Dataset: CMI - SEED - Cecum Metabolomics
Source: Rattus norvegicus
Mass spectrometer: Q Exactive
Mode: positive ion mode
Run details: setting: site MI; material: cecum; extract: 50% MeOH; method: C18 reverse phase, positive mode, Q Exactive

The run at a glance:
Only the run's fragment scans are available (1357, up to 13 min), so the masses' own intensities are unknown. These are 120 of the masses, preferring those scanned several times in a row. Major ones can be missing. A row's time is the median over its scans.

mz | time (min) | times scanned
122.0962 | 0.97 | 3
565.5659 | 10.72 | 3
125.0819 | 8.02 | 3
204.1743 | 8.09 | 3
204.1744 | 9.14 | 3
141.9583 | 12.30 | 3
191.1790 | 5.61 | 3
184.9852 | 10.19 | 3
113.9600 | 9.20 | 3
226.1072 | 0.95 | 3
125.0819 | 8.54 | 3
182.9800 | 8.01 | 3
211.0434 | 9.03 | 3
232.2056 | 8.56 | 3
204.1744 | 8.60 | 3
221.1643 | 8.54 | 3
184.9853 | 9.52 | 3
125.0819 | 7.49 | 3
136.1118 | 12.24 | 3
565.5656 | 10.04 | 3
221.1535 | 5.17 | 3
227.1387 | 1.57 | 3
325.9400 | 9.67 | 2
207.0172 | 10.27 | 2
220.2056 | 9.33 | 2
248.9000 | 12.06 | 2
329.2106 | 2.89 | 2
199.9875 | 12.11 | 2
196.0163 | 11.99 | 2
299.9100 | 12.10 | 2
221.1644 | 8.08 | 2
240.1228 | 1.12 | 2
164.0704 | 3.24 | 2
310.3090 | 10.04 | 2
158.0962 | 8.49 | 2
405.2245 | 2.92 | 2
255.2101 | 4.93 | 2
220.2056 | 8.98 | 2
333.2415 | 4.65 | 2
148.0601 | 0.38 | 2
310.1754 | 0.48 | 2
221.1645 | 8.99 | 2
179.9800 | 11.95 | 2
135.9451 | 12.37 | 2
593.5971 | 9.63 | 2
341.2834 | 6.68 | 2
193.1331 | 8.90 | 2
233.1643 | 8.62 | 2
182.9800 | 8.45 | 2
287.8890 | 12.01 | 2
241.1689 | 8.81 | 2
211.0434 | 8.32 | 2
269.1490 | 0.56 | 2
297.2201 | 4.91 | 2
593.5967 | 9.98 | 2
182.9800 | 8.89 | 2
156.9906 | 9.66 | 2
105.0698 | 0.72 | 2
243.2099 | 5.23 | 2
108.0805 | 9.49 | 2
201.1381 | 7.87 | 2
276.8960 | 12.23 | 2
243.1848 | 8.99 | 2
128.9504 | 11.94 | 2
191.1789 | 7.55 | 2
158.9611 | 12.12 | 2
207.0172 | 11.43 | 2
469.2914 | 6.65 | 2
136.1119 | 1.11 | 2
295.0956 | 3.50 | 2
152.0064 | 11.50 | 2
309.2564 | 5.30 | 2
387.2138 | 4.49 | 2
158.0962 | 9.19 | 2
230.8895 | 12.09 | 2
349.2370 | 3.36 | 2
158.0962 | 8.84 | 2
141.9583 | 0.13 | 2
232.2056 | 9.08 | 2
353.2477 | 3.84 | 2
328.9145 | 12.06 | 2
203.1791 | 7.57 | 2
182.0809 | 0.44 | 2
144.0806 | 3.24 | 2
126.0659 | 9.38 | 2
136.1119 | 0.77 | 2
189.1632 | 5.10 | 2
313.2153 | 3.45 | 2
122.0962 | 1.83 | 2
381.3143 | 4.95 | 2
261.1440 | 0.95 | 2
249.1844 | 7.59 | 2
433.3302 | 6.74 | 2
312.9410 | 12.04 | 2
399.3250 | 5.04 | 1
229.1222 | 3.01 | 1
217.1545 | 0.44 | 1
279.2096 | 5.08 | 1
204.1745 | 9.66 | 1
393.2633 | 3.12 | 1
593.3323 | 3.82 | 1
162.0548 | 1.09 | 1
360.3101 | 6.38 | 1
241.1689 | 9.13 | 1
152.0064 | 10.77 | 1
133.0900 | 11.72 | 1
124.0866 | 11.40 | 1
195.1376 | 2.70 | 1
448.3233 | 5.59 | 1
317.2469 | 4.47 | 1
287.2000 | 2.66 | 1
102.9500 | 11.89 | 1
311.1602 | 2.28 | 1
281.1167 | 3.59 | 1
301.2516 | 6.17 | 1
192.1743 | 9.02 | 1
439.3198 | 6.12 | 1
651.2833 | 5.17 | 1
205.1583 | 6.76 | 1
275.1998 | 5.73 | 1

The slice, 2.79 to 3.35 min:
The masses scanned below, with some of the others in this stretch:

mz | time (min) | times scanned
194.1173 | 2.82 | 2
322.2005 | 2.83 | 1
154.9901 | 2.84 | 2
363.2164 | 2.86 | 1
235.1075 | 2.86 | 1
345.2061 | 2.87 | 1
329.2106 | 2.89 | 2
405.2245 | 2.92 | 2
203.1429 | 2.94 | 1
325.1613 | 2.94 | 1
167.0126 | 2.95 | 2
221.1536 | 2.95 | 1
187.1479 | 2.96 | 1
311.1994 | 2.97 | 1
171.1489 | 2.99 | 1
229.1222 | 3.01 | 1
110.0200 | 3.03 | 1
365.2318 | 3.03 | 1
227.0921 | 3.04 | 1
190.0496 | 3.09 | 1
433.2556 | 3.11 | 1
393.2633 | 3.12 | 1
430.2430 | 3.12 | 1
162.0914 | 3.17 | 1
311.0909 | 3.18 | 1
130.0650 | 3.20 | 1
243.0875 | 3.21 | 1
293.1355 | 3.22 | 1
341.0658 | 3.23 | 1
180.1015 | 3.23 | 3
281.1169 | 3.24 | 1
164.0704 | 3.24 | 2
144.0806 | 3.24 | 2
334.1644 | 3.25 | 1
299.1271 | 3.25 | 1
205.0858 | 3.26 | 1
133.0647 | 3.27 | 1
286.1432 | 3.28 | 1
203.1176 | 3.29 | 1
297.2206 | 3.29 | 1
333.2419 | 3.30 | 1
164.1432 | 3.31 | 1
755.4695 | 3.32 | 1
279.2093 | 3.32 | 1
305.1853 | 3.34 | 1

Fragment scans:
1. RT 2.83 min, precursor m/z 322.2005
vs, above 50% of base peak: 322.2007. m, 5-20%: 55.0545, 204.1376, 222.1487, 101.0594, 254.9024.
Ion C18H28NO4+, likely [M+H]+ of C18H27NO4; structure open. (p = 0.85).
Fragment ions:
  55.0545 = C4H7+
  101.0594 = C5H9O2+
  204.1376 = C13H18NO+
  222.1487 = C13H20NO2+
  322.2007 = C18H28NO4+ precursor

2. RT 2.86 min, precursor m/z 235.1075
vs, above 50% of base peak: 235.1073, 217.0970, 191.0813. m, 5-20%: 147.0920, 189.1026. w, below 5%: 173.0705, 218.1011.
[M+H]+ of C12H14N2O3; best candidate, uncertain: 4-(2-hydroxyethyl)-6,7-dimethyl-1H-quinoxaline-2,3-dione, Cc1cc2[nH]c(=O)c(=O)n(CCO)c2cc1C. (p = 0.56).
Possible structures for C12H14N2O3 [M+H]+ (probability):
  4-(2-hydroxyethyl)-6,7-dimethyl-1H-quinoxaline-2,3-dione, Cc1cc2[nH]c(=O)c(=O)n(CCO)c2cc1C: 0.56
  none of these: 0.44
Fragment ions:
  147.0920 = C9H11N2+ (loss of C3H4O3)
  173.0705 = C10H9N2O+ (loss of C2H6O2)
  189.1026 = C11H13N2O+ (loss of CH2O2)
  191.0813 = C10H11N2O2+ (loss of C2H4O)
  217.0970 = C12H13N2O2+ (loss of H2O)
  235.1073 = C12H15N2O3+ precursor

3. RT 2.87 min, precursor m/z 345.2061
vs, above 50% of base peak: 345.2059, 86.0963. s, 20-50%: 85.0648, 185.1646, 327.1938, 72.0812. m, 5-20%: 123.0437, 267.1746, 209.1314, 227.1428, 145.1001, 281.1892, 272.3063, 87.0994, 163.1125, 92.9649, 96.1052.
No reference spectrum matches. No confident formula. Losses from the precursor: CH2O2 + H2O to 281.1892. Low-mass fragments fit 123.0437 C7H7O2+, 86.0963 C5H12N+, 85.0648 C5H9O+, 72.0812 C4H10N+. Commonly read as 86.0963 (leucine or isoleucine immonium), though other structures fit.

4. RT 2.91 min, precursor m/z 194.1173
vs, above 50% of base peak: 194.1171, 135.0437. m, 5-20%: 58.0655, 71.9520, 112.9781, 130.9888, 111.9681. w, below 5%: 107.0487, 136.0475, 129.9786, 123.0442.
Ion C11H16NO2+, likely [M]+ of C11H16NO2; structure open. (p = 0.81).
Possible structures for C11H16NO2 [M]+ (probability):
  (4-carboxyphenyl)methyl-trimethylazanium, C[N+](C)(C)Cc1ccc(C(=O)O)cc1: 0.48
  (3-carboxyphenyl)methyl-trimethylazanium, C[N+](C)(C)Cc1cccc(C(=O)O)c1: 0.03
  none of these: 0.49
Fragment ions:
  58.0655 = C3H8N+
  135.0437 = C8H7O2+ (loss of C3H9N)
  194.1171 = C11H16NO2+ precursor

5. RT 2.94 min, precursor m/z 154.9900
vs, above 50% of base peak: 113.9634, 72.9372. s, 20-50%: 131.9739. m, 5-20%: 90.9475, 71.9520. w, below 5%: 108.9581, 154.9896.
Reads as inorganic or metal-containing ion. (p = 0.80)

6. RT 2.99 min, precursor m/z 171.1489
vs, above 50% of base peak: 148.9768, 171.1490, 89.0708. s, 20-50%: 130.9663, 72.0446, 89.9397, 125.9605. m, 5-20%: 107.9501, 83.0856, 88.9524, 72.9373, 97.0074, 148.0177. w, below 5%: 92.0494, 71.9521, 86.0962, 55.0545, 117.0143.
Ion formula probably C9H19N2O+. Much of the strong signal is not assigned to this ion.

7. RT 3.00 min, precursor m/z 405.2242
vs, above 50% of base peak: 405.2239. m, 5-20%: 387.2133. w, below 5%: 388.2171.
Ion C21H34NaO6+, likely [M+Na]+ of C21H34O6; structure open. (p = 0.98).
Possible structures for C21H34O6 [M+Na]+ (probability):
  Sarcostin, CC(O)C1(O)CCC2(O)C3(O)CC=C4CC(O)CCC4(C)C3CC(O)C12C: 0.16
  CC(O)C1(O)CCC2(O)C3CC=C4CC(O)CCC4(C)C3C(O)C2(O)C1C: 0.03
  none of these: 0.81
Fragment ions:
  387.2133 = C21H32NaO5+ (loss of H2O)
  405.2239 = C21H34NaO6+ precursor

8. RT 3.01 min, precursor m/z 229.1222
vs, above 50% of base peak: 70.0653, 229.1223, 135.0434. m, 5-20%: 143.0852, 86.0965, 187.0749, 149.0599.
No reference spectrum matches. No confident formula. Low-mass fragments fit 143.0852 C11H11+, 86.0965 C5H12N+, 70.0653 C4H8N+. Commonly read as 70.0653 (proline immonium), though other structures fit.

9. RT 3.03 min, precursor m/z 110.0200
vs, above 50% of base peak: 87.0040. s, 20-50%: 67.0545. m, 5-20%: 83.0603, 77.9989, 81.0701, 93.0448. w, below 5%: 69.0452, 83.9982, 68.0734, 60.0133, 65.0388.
Reads as inorganic or metal-containing ion. A better scan would help confirm this. (p = 0.90)

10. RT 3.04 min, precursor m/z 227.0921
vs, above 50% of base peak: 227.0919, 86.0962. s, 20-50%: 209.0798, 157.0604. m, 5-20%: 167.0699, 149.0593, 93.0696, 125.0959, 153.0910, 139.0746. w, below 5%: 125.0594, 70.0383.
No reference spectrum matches. No confident formula. Losses from the precursor: C2H2O3 to 153.0910. Low-mass fragments fit 153.0910 C9H13O2+, 125.0959 C8H13O+, 125.0594 C7H9O2+, 93.0696 C7H9+.

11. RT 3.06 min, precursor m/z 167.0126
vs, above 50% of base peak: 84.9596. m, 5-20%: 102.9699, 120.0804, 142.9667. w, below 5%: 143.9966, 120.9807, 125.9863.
Probably not a sample metabolite as such: calcium adduct ion, CaC5H7N2O2+. (p = 0.86)

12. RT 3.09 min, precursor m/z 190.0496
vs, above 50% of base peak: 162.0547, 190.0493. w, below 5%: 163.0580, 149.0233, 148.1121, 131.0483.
Ion C10H8NO3+, likely [M+H]+ of C10H7NO3; structure open. (p = 0.88).
Possible structures for C10H7NO3 [M+H]+ (probability):
  Kynurenic acid, O=C(O)c1cc(=O)c2ccccc2[nH]1: 0.35
  none of these: 0.65
Fragment ions:
  162.0547 = C9H8NO2+ (loss of CO)
  190.0493 = C10H8NO3+ precursor

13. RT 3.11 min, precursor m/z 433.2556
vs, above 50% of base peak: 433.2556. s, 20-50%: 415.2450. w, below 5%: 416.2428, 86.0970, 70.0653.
[M+Na]+ of C23H38O6; best candidate, uncertain: ornoprostil, CCCCC(C)CC(O)C=CC1C(O)CC(=O)C1CC(=O)CCCCC(=O)OC. (p = 0.54).
Possible structures for C23H38O6 [M+Na]+ (probability):
  ornoprostil, CCCCC(C)CC(O)C=CC1C(O)CC(=O)C1CC(=O)CCCCC(=O)OC: 0.54
  none of these: 0.46
Fragment ions:
  415.2450 = C23H36NaO5+ (loss of H2O)
  433.2556 = C23H38NaO6+ precursor

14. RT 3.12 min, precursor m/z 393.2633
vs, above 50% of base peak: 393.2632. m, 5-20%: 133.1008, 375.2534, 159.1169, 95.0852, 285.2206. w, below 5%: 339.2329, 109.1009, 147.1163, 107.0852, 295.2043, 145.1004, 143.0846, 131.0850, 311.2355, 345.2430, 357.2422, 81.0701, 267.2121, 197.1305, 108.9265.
Ion formula probably C23H37O5+. (p = 0.89).
Possible structures for C23H36O5 [M+H]+ (probability):
  CC1=C2C(O)C(=O)C3(C)C(C)CC4OCC4(C)C3C(C)C(O)(CC1O)C2(C)C: 0.14
  CC1=C2C(O)C(=O)C3(C)C(O)CC4OCC4(C)C3C(C)C(O)(CC1C)C2(C)C: 0.12
  CC1=C2C(C)C(=O)C3(C)C(C)CC4OCC4(O)C3C(O)C(O)(CC1C)C2(C)C: 0.07
  CC1=C2C(C)C(=O)C3(C)C(O)CC4OCC4(C)C3C(C)C(O)(CC1O)C2(C)C: 0.06
  CC1=C2C(O)C(=O)C3(C)C(C)CC4OCC4(O)C3C(C)C(O)(CC1C)C2(C)C: 0.06
  none of these: 0.55
Fragment ions:
  81.0701 = C6H9+
  95.0852 = C7H11+
  107.0852 = C8H11+
  109.1009 = C8H13+
  131.0850 = C10H11+
  133.1008 = C10H13+
  143.0846 = C11H11+
  145.1004 = C11H13+
  147.1163 = C11H15+
  159.1169 = C12H15+
  285.2206 = C20H29O+
  295.2043 = C21H27O+
  311.2355 = C22H31O+
  345.2430 = C22H33O3+ (loss of CH4O2)
  357.2422 = C23H33O3+ (loss of 2 H2O)
  375.2534 = C23H35O4+ (loss of H2O)
  393.2632 = C23H37O5+ precursor

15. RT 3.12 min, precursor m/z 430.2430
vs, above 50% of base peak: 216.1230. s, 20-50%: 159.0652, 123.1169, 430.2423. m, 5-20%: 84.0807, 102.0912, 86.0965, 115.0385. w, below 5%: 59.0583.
Likely COC(=O)CCC(=O)OCCN1C(C)(C)CC(OC(=O)CCC(=O)OC)CC1(C)C (C21H35NO8, [M+H]+). (p = 0.76). Class: Carboxylic acids and derivatives.
Possible structures for C21H35NO8 [M+H]+ (probability):
  COC(=O)CCC(=O)OCCN1C(C)(C)CC(OC(=O)CCC(=O)OC)CC1(C)C: 0.76
  none of these: 0.24
Fragment ions:
  84.0807 = C5H10N+ tetrahydropyridinium (piperidine type)
  86.0965 = C5H12N+
  102.0912 = C5H12NO+
  115.0385 = C5H7O3+
  123.1169 = C9H15+
  159.0652 = C7H11O4+
  216.1230 = C10H18NO4+
  430.2423 = C21H36NO8+ precursor

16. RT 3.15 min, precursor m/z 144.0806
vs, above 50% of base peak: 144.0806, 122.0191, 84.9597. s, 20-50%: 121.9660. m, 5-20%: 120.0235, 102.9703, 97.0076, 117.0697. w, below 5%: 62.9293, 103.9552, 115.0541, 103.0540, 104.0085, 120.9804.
The ion is C10H10N+. Another ion of the same compound would help confirm this. Much of the strong signal is not assigned to this ion.

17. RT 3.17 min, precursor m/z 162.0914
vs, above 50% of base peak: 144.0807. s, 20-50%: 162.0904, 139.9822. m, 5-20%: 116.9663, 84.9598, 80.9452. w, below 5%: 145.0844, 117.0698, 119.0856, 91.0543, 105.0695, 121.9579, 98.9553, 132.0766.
Likely Indole-3-ethanol, OCCc1c[nH]c2ccccc12 (C10H11NO, [M+H]+). (p = 0.72). Class: Indoles and derivatives.
Possible structures for C10H11NO [M+H]+ (probability):
  Indole-3-ethanol, OCCc1c[nH]c2ccccc12: 0.72
  none of these: 0.28
Fragment ions:
  117.0698 = C9H9+ (loss of CH3NO)
  144.0807 = C10H10N+ (loss of H2O)
  162.0904 = C10H12NO+ precursor

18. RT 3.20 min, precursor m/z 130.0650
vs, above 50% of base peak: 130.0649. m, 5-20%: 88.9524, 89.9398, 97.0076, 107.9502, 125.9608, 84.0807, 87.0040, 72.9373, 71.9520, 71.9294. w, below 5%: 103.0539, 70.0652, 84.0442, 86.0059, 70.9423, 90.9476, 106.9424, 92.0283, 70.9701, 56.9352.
Ion formula probably C9H8N+. A better scan would help confirm this.

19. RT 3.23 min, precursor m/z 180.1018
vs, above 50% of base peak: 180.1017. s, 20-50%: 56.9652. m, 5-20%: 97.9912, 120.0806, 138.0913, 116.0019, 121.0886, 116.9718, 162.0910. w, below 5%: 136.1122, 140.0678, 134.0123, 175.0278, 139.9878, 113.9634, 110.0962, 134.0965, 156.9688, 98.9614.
The ion is C10H14NO2+.

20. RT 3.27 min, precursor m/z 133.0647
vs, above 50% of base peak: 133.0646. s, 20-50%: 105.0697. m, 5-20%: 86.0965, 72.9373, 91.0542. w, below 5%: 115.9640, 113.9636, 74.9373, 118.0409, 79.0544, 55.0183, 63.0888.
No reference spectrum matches. No confident formula. Losses from the precursor: CO to 105.0697, C2H2O to 91.0542. Low-mass fragments fit 105.0697 C8H9+, 91.0542 C7H7+, 86.0965 C5H12N+. Commonly read as 86.0965 (leucine or isoleucine immonium), though other structures fit.

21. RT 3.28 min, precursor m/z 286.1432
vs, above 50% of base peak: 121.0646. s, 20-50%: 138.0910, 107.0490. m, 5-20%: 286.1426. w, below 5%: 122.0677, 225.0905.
Likely 3-(4-hydroxyphenyl)-N-[2-(4-hydroxyphenyl)ethyl]propanamide, O=C(CCc1ccc(O)cc1)NCCc1ccc(O)cc1 (C17H19NO3, [M+H]+). (p = 0.72). Class: Phenols.
Possible structures for C17H19NO3 [M+H]+ (probability):
  3-(4-hydroxyphenyl)-N-[2-(4-hydroxyphenyl)ethyl]propanamide, O=C(CCc1ccc(O)cc1)NCCc1ccc(O)cc1: 0.72
  none of these: 0.28
Fragment ions:
  107.0490 = C7H7O+ hydroxybenzyl
  121.0646 = C8H9O+
  138.0910 = C8H12NO+
  286.1426 = C17H20NO3+ precursor

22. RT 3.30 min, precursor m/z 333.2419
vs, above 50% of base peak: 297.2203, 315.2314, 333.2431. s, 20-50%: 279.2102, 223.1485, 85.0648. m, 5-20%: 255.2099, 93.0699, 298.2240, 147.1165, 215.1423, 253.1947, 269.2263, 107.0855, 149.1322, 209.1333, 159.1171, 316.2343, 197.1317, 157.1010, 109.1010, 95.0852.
Tentatively Alfaxalone, CC(=O)C1CCC2C3CCC4CC(O)CCC4(C)C3C(=O)CC12C or a related isomer (C21H32O3, [M+H]+). (p = 0.70). Class: Steroids and steroid derivatives.
Possible structures for C21H32O3 [M+H]+ (probability):
  Alfaxalone, CC(=O)C1CCC2C3CCC4CC(O)CCC4(C)C3C(=O)CC12C: 0.47
  CC(=O)C1CCC2C3CCC4CC(O)CCC4(C)C3C3OC3C12C: 0.07
  CC(=O)C1CCC2C3CCC4CC(O)CCC4(C)C34OC4CC12C: 0.05
  CC1OC2C(=O)C3C(CCC4CC(O)CCC43C)C3CCC1C23C: 0.05
  CC(=O)C1CCC2C3CCC4CCC(O)CC4(C)C3C(=O)CC12C: 0.05
  none of these: 0.31
Fragment ions:
  85.0648 = C5H9O+
  93.0699 = C7H9+
  95.0852 = C7H11+
  107.0855 = C8H11+
  109.1010 = C8H13+
  147.1165 = C11H15+
  149.1322 = C11H17+
  157.1010 = C12H13+
  159.1171 = C12H15+
  215.1423 = C15H19O+
  253.1947 = C19H25+
  255.2099 = C19H27+ (loss of C2H6O3)
  269.2263 = C20H29+ (loss of CH2O2 + H2O)
  279.2102 = C21H27+ (loss of 3 H2O)
  297.2203 = C21H29O+ (loss of 2 H2O)
  315.2314 = C21H31O2+ (loss of H2O)
  333.2431 = C21H33O3+ precursor

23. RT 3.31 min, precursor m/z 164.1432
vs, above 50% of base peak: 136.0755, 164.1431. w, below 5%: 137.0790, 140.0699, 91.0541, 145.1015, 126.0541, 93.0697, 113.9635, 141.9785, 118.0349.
The ion is C11H18N+. Much of the strong signal is not assigned to this ion.

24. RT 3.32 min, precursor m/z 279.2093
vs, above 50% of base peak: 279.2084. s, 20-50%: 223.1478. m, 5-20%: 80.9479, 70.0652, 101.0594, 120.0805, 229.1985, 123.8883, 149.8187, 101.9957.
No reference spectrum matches. No confident formula. Losses from the precursor: C4H8 to 223.1478. Low-mass fragments fit 70.0652 C4H8N+. Commonly read as 70.0652 (proline immonium), though other structures fit.

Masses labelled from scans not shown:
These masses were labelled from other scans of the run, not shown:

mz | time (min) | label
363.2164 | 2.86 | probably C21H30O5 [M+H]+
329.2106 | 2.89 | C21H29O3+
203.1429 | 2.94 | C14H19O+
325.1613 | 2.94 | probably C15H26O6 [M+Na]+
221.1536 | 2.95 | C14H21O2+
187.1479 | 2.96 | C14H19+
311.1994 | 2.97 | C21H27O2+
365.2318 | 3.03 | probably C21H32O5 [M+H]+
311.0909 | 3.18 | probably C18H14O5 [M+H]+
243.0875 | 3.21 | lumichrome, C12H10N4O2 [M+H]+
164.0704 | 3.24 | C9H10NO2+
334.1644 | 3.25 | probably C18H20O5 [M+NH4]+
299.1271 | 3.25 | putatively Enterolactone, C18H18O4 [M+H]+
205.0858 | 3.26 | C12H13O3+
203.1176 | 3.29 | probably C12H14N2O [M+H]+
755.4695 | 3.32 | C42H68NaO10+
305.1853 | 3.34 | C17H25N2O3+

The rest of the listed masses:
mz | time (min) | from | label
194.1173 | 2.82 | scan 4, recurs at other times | probably C11H16NO2 [M]+ (perhaps background, or a peak's tail)
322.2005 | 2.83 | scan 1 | probably C18H27NO4 [M+H]+
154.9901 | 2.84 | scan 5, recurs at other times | probably an inorganic or metal-containing ion (perhaps background, or a peak's tail)
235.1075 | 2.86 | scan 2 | tentatively 4-(2-hydroxyethyl)-6,7-dimethyl-1H-quinoxaline-2,3-dione, C12H14N2O3 [M+H]+
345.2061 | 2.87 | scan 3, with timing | probably [M+H-H2O]+ of the molecule that gives 363.2164 (C21H30O5)
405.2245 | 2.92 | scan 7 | probably C21H34O6 [M+Na]+
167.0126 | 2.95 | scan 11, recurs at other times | probably a calcium adduct ion (perhaps background, or a peak's tail)
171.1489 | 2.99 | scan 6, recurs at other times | tentatively C9H19N2O+ (the spectrum may be mixed) (perhaps background, or a peak's tail)
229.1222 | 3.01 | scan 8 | not assigned
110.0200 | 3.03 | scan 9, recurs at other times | probably an inorganic or metal-containing ion (perhaps background, or a peak's tail)
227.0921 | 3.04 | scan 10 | not assigned
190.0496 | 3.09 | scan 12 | probably C10H7NO3 [M+H]+
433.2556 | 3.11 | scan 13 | tentatively ornoprostil, C23H38O6 [M+Na]+
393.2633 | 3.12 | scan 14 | tentatively C23H37O5+
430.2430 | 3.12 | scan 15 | likely COC(=O)CCC(=O)OCCN1C(C)(C)CC(OC(=O)CCC(=O)OC)CC1(C)C, C21H35NO8 [M+H]+, usually a lab contaminant
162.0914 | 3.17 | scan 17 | likely Indole-3-ethanol, C10H11NO [M+H]+
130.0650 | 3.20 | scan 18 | tentatively C9H8N+
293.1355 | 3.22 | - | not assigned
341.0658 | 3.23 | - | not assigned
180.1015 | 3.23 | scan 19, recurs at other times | probably C10H14NO2+ (perhaps background, or a peak's tail)
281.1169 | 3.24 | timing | probably [M+H-H2O]+ of the molecule that gives 299.1271 (putatively Enterolactone)
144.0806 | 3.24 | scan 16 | probably C10H10N+ (the spectrum may be mixed)
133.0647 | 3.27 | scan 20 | not assigned
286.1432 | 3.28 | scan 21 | likely 3-(4-hydroxyphenyl)-N-[2-(4-hydroxyphenyl)ethyl]propanamide, C17H19NO3 [M+H]+
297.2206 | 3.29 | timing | probably [M+H-2H2O]+ of the molecule that gives 333.2419 (tentatively Alfaxalone or an isomer)
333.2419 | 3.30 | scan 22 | tentatively Alfaxalone or an isomer, C21H32O3 [M+H]+
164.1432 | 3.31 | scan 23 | probably C11H18N+ (the spectrum may be mixed)
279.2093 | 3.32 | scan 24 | not assigned

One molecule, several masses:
- At 2.86 min, 2 masses probably come from one molecule, C21H30O5: 363.2164 [M+H]+ and 345.2061 [M+H-H2O]+.
- At 3.25 min, 2 masses probably come from one molecule, putatively Enterolactone (C18H18O4): 299.1271 [M+H]+ and 281.1169 [M+H-H2O]+.
- At 3.30 min, 2 masses probably come from one molecule, tentatively Alfaxalone or an isomer (C21H32O3): 333.2419 [M+H]+ and 297.2206 [M+H-2H2O]+.